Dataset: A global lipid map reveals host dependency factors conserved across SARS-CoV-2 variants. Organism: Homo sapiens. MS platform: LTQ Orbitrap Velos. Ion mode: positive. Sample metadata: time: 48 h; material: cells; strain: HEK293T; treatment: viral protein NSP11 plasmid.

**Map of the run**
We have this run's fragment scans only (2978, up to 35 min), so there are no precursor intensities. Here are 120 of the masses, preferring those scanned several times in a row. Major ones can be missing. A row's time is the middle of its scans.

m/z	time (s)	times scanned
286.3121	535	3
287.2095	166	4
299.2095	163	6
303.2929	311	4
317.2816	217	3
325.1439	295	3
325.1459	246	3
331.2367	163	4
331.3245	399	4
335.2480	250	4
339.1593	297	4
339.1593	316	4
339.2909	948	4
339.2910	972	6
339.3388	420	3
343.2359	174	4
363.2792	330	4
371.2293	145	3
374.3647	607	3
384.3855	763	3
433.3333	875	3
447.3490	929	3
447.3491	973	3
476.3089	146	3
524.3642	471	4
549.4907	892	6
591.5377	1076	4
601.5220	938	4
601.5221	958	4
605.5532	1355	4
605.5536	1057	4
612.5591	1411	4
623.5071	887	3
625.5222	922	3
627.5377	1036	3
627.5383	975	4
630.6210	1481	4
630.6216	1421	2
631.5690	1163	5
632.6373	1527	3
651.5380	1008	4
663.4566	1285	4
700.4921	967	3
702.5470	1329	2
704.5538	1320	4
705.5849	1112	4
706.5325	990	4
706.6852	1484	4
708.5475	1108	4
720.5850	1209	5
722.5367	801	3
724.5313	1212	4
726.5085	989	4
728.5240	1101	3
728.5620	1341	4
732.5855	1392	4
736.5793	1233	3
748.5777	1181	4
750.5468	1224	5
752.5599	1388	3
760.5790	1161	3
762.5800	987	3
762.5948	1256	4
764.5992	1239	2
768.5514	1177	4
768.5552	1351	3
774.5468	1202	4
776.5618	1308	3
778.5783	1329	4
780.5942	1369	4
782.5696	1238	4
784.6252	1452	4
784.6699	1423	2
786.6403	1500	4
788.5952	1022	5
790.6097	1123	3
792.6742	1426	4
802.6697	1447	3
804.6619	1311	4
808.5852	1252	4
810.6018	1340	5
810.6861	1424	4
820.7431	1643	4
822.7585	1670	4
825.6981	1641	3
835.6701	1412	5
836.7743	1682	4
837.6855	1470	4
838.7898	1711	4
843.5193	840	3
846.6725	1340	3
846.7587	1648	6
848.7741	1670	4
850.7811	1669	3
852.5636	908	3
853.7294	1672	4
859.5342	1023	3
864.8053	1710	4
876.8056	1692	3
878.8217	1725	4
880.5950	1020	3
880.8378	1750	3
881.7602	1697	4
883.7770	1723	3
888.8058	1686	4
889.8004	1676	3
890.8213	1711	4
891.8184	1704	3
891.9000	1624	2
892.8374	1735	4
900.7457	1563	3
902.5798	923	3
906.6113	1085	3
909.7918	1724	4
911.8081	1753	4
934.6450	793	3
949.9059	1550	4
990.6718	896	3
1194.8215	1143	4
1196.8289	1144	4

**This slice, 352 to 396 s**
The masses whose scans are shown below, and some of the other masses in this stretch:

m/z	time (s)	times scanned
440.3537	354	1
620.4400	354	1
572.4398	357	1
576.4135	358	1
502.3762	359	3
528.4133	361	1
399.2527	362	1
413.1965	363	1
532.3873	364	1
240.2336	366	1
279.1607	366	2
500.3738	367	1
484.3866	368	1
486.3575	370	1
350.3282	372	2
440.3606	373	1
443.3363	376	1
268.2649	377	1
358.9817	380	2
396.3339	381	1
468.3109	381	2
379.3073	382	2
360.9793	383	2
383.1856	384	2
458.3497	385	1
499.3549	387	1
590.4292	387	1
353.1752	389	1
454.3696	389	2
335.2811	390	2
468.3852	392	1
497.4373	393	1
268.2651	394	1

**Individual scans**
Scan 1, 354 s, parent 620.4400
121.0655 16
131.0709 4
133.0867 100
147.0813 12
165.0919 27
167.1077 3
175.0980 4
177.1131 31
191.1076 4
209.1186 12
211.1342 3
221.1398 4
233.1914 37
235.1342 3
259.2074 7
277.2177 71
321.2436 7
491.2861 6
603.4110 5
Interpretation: C32H62NO10+; most likely C32H58O10 as [M+NH4]+. No structure assigned. Estimated probability 1.00. Likely class: Benzene and substituted derivatives.
Chance of each structure for C32H58O10 [M+NH4]+:
  0.44 Igepal CA, CC(C)(C)CC(C)(C)c1ccc(OCCOCCOCCOCCOCCOCCOCCOCCOCCO)cc1
  0.14 CCCCCCCCc1ccc(OCCOCCOCCOCCOCCOCCOCCOCCOCCO)cc1
  0.42 other
Peak formulas, by exact mass:
  m/z 321.2436 C20H33O3+
  m/z 277.2177 C18H29O2+
  m/z 259.2074 C18H27O+
  m/z 233.1914 C16H25O+
  m/z 221.1398 C10H21O5+
  m/z 209.1186 C12H17O3+
  m/z 191.1076 C12H15O2+
  m/z 177.1131 C8H17O4+
  m/z 175.0980 C8H15O4+
  m/z 165.0919 C10H13O2+
  m/z 147.0813 C10H11O+
  m/z 133.0867 C6H13O3+
  m/z 131.0709 C6H11O3+
  m/z 121.0655 C8H9O+

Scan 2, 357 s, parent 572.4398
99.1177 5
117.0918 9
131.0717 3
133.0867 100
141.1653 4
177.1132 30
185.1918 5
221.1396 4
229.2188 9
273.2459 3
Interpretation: [M+NH4]+ of C28H58O10; a weak lead is CCCCCCCCCCOCCOCCOCCOCCOCCOCCOCCOCCOCCO or something close to it. Estimated probability 0.50.
Peak formulas, by exact mass:
  m/z 185.1918 C12H25O+
  m/z 177.1132 C8H17O4+
  m/z 141.1653 C10H21+
  m/z 133.0867 C6H13O3+
  m/z 117.0918 C6H13O2+
  m/z 99.1177 C7H15+

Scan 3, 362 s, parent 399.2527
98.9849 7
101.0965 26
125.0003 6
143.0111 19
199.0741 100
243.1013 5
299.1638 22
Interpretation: Tentative: Tri(butoxyethyl)phosphate (C18H39O7P, [M+H]+), CCCCOCCOP(=O)(OCCOCCCC)OCCOCCCC, or a close isomer.
Peak formulas, by exact mass:
  m/z 299.1638 C12H28O6P+
  m/z 243.1013 C8H20O6P+
  m/z 199.0741 C6H16O5P+
  m/z 143.0111 C2H8O5P+
  m/z 125.0003 C2H6O4P+
  m/z 101.0965 C6H13O+
  m/z 98.9849 H4O4P+

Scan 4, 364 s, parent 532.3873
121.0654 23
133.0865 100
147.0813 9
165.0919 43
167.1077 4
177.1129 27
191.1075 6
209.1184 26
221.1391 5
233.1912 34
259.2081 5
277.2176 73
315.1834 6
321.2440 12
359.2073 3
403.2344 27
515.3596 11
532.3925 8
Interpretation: The ion is C28H54NO8+. Estimated probability 1.00. Likely class: Benzene and substituted derivatives.
Peak formulas, by exact mass:
  m/z 532.3925 precursor
  m/z 515.3596 C28H51O8+
  m/z 403.2344 C20H35O8+
  m/z 277.2176 C18H29O2+
  m/z 233.1912 C16H25O+
  m/z 209.1184 C12H17O3+
  m/z 191.1075 C12H15O2+
  m/z 165.0919 C10H13O2+
  m/z 147.0813 C10H11O+
  m/z 121.0654 C8H9O+

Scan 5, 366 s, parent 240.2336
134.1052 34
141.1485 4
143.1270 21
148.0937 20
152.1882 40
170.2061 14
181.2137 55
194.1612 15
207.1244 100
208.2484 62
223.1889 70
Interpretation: Ion formula probably C15H30NO+. This scan alone may not settle the call. Much of the strong signal is not assigned to this ion.

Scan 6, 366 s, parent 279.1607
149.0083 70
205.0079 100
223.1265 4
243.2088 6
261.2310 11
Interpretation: The ion is C16H23O4+. This scan alone may not settle the call. Much of the strong signal is not assigned to this ion.

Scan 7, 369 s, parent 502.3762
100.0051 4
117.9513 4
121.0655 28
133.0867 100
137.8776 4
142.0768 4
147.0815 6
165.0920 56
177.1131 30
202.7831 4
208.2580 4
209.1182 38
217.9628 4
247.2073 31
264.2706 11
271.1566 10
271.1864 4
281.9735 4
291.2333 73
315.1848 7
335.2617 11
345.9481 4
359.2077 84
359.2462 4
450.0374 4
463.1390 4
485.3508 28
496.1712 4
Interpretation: [M+NH4]+ of C27H48O7; a weak lead is CCCCCCCCCc1ccc(OCCOCCOCCOCCOCCOCCO)cc1 or something close to it. Estimated probability 0.51.
Chance of each structure for C27H48O7 [M+NH4]+:
  0.37 CCCCCCCCCc1ccc(OCCOCCOCCOCCOCCOCCO)cc1
  0.29 CCCCCCC(C)(C)c1ccc(OCCOCCOCCOCCOCCOCCO)cc1
  0.04 CCC(C)CCC(CC)c1ccc(OCCOCCOCCOCCOCCOCCO)cc1
  0.30 other
Peak formulas, by exact mass:
  m/z 485.3508 C27H49O7+
  m/z 359.2077 C18H31O7+
  m/z 264.2706 C18H34N+
  m/z 247.2073 C17H27O+
  m/z 209.1182 C12H17O3+
  m/z 165.0920 C10H13O2+
  m/z 147.0815 C10H11O+
  m/z 121.0655 C8H9O+

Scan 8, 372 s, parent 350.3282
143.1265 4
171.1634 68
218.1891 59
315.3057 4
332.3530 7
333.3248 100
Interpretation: Ion formula probably C19H44NO4+. Another ion of the same compound would help confirm this. Estimated probability 0.52.

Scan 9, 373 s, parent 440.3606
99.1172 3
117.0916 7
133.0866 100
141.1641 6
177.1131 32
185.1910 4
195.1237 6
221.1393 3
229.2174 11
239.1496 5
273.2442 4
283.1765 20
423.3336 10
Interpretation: C22H50NO7+; most likely C22H46O7 as [M+NH4]+. No structure assigned. Estimated probability 1.00.
Chance of each structure for C22H46O7 [M+NH4]+:
  0.48 CCCCCCCCCCOCCOCCOCCOCCOCCOCCO
  0.05 CC(C)CCCCCCCOCCOCCOCCOCCOCCOCCO
  0.47 other
Peak formulas, by exact mass:
  m/z 423.3336 C22H47O7+
  m/z 283.1765 C12H27O7+
  m/z 239.1496 C10H23O6+
  m/z 229.2174 C14H29O2+
  m/z 195.1237 C8H19O5+
  m/z 177.1131 C8H17O4+
  m/z 141.1641 C10H21+
  m/z 133.0866 C6H13O3+
  m/z 117.0916 C6H13O2+

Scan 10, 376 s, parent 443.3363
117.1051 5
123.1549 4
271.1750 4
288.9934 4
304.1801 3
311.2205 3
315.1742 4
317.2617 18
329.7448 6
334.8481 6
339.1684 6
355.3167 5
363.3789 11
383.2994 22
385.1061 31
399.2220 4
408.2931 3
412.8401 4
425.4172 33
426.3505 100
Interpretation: Ion formula probably C23H48NaO6+. Another ion of the same compound would help confirm this. Much of the strong signal is not assigned to this ion.

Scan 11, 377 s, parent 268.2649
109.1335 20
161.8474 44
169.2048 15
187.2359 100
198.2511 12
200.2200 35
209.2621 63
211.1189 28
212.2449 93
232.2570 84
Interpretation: Ion formula probably C17H34NO+. This scan alone may not settle the call. Much of the strong signal is not assigned to this ion.

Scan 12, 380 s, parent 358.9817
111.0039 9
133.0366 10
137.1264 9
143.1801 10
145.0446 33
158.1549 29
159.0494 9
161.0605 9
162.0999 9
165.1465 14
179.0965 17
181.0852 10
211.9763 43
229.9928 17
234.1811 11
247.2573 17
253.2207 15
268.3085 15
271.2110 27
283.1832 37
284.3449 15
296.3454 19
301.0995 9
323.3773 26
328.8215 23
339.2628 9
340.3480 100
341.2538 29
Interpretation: Fragments with one fitting formula: 158.1549 C9H20NO+, 143.1801 C10H23+.

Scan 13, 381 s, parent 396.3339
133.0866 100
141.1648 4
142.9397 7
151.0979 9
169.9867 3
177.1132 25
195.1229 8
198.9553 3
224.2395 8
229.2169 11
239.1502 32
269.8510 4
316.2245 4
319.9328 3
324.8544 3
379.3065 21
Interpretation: C20H46NO6+; most likely C20H42O6 as [M+NH4]+. No structure assigned. Estimated probability 0.98.
Chance of each structure for C20H42O6 [M+NH4]+:
  0.46 2-[2-[2-[2-(2-decoxyethoxy)ethoxy]ethoxy]ethoxy]ethanol, CCCCCCCCCCOCCOCCOCCOCCOCCO
  0.05 CCCCCC(C)CCCOCCOCCOCCOCCOCCO
  0.05 CCCCCCC(C)CCOCCOCCOCCOCCOCCO
  0.04 CC(C)CCCCCCCOCCOCCOCCOCCOCCO
  0.03 CCCCCCCC(C)COCCOCCOCCOCCOCCO
  0.37 other
Peak formulas, by exact mass:
  m/z 379.3065 C20H43O6+
  m/z 239.1502 C10H23O6+
  m/z 195.1229 C8H19O5+
  m/z 177.1132 C8H17O4+
  m/z 151.0979 C6H15O4+
  m/z 141.1648 C10H21+
  m/z 133.0866 C6H13O3+

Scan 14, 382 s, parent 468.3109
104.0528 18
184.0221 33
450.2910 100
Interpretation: The ion is C22H47NO7P+. This scan alone may not settle the call. Much of the strong signal is not assigned to this ion.

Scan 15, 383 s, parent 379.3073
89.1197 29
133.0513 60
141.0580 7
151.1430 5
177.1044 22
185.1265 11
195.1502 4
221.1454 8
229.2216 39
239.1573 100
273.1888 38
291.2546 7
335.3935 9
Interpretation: Elutes with scan 13, and together they fit one molecule, C20H42O6, as [M+NH4]+ there and [M+H]+ here. So this ion is probably C20H43O6+.

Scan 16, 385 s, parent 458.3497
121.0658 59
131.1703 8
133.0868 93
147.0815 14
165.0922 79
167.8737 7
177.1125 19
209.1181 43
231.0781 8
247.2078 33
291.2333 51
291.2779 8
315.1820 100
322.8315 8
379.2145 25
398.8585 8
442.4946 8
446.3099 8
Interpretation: C25H48NO6+; most likely C25H44O6 as [M+NH4]+. No structure assigned. Estimated probability 0.98.
Chance of each structure for C25H44O6 [M+NH4]+:
  0.43 CCCCCCC(C)(C)c1ccc(OCCOCCOCCOCCOCCO)cc1
  0.11 CCCCCCCCCc1ccc(OCCOCCOCCOCCOCCO)cc1
  0.04 CCCCCC(C)(CC)c1ccc(OCCOCCOCCOCCOCCO)cc1
  0.04 CCC(C)CCC(CC)c1ccc(OCCOCCOCCOCCOCCO)cc1
  0.38 other
Peak formulas, by exact mass:
  m/z 315.1820 C16H27O6+
  m/z 247.2078 C17H27O+
  m/z 209.1181 C12H17O3+
  m/z 165.0922 C10H13O2+
  m/z 147.0815 C10H11O+
  m/z 121.0658 C8H9O+

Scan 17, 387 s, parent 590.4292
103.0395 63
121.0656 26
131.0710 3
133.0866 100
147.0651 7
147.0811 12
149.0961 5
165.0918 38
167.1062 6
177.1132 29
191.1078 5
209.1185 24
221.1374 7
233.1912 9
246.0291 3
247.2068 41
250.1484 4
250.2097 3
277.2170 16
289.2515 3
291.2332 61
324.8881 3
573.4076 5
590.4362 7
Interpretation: [M+NH4]+ of C31H56O9; a weak lead is CCCCCCCCCc1ccc(OCCOCCOCCOCCOCCOCCOCCOCCO)cc1 or something close to it. Estimated probability 0.52.
Chance of each structure for C31H56O9 [M+NH4]+:
  0.22 CCCCCCCCCc1ccc(OCCOCCOCCOCCOCCOCCOCCOCCO)cc1
  0.11 CCCCCCC(C)(C)c1ccc(OCCOCCOCCOCCOCCOCCOCCOCCO)cc1
  0.67 other
Peak formulas, by exact mass:
  m/z 590.4362 precursor
  m/z 291.2332 C19H31O2+
  m/z 277.2170 C18H29O2+
  m/z 247.2068 C17H27O+
  m/z 233.1912 C16H25O+
  m/z 209.1185 C12H17O3+
  m/z 191.1078 C12H15O2+
  m/z 165.0918 C10H13O2+
  m/z 149.0961 C10H13O+
  m/z 147.0811 C10H11O+
  m/z 147.0651 C6H11O4+
  m/z 121.0656 C8H9O+
  m/z 103.0395 C4H7O3+

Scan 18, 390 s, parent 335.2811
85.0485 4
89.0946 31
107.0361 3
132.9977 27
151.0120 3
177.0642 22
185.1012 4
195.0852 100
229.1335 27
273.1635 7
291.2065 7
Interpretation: The ion is C18H39O5+. This scan alone may not settle the call. Much of the strong signal is not assigned to this ion.

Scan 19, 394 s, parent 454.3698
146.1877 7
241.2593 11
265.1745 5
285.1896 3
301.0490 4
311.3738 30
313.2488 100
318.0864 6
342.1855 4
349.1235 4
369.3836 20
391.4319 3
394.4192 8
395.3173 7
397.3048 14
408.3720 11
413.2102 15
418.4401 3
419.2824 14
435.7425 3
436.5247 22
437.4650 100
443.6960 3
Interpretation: Ion formula probably C30H48NO2+. This scan alone may not settle the call. Much of the strong signal is not assigned to this ion.

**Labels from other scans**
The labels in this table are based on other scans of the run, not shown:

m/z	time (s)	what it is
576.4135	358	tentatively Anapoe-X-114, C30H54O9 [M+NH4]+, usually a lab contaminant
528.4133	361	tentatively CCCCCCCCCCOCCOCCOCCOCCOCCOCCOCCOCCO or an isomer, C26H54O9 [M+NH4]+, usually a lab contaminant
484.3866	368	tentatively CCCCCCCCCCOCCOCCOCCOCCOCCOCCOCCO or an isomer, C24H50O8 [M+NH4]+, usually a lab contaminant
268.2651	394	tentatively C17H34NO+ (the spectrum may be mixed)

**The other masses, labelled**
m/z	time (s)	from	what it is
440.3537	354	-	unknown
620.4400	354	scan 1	probably C32H58O10 [M+NH4]+, in a PEG-type series, so probably a contaminant
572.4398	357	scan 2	tentatively CCCCCCCCCCOCCOCCOCCOCCOCCOCCOCCOCCOCCO or an isomer, C28H58O10 [M+NH4]+, usually a lab contaminant
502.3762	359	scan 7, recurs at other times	tentatively CCCCCCCCCc1ccc(OCCOCCOCCOCCOCCOCCO)cc1 or an isomer, C27H48O7 [M+NH4]+, usually a lab contaminant (perhaps background, or a peak's tail)
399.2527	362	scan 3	tentatively Tri(butoxyethyl)phosphate or an isomer, C18H39O7P [M+H]+, usually a lab contaminant
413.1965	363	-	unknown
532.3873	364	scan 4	C28H54NO8+, in a PEG-type series, so probably a contaminant
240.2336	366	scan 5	tentatively C15H30NO+ (the spectrum may be mixed)
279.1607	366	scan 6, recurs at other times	probably C16H23O4+ (the spectrum may be mixed) (perhaps background, or a peak's tail)
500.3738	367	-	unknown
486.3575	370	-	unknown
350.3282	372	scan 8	tentatively C19H44NO4+
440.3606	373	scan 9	probably C22H46O7 [M+NH4]+, in a PEG-type series, so probably a contaminant
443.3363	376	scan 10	tentatively C23H48NaO6+ (the spectrum may be mixed)
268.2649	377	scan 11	tentatively C17H34NO+ (the spectrum may be mixed)
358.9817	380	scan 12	unknown
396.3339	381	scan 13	probably C20H42O6 [M+NH4]+, in a PEG-type series, so probably a contaminant
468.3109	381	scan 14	probably C22H47NO7P+ (the spectrum may be mixed)
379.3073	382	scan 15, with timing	probably [M+H]+ of the molecule that gives 396.3339 (C20H42O6), in a PEG-type series, so probably a contaminant
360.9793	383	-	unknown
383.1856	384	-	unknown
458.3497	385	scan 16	probably C25H44O6 [M+NH4]+
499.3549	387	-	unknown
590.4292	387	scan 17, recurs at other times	tentatively CCCCCCCCCc1ccc(OCCOCCOCCOCCOCCOCCOCCOCCO)cc1 or an isomer, C31H56O9 [M+NH4]+, usually a lab contaminant (perhaps background, or a peak's tail)
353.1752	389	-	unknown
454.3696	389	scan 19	tentatively C30H48NO2+ (the spectrum may be mixed)
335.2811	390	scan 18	probably C18H39O5+ (the spectrum may be mixed)
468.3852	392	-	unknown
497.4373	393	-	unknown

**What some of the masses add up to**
- At 381 s, 2 masses probably come from one molecule, C20H42O6, in a PEG-type series, so probably a contaminant: 396.3339 [M+NH4]+ and 379.3073 [M+H]+.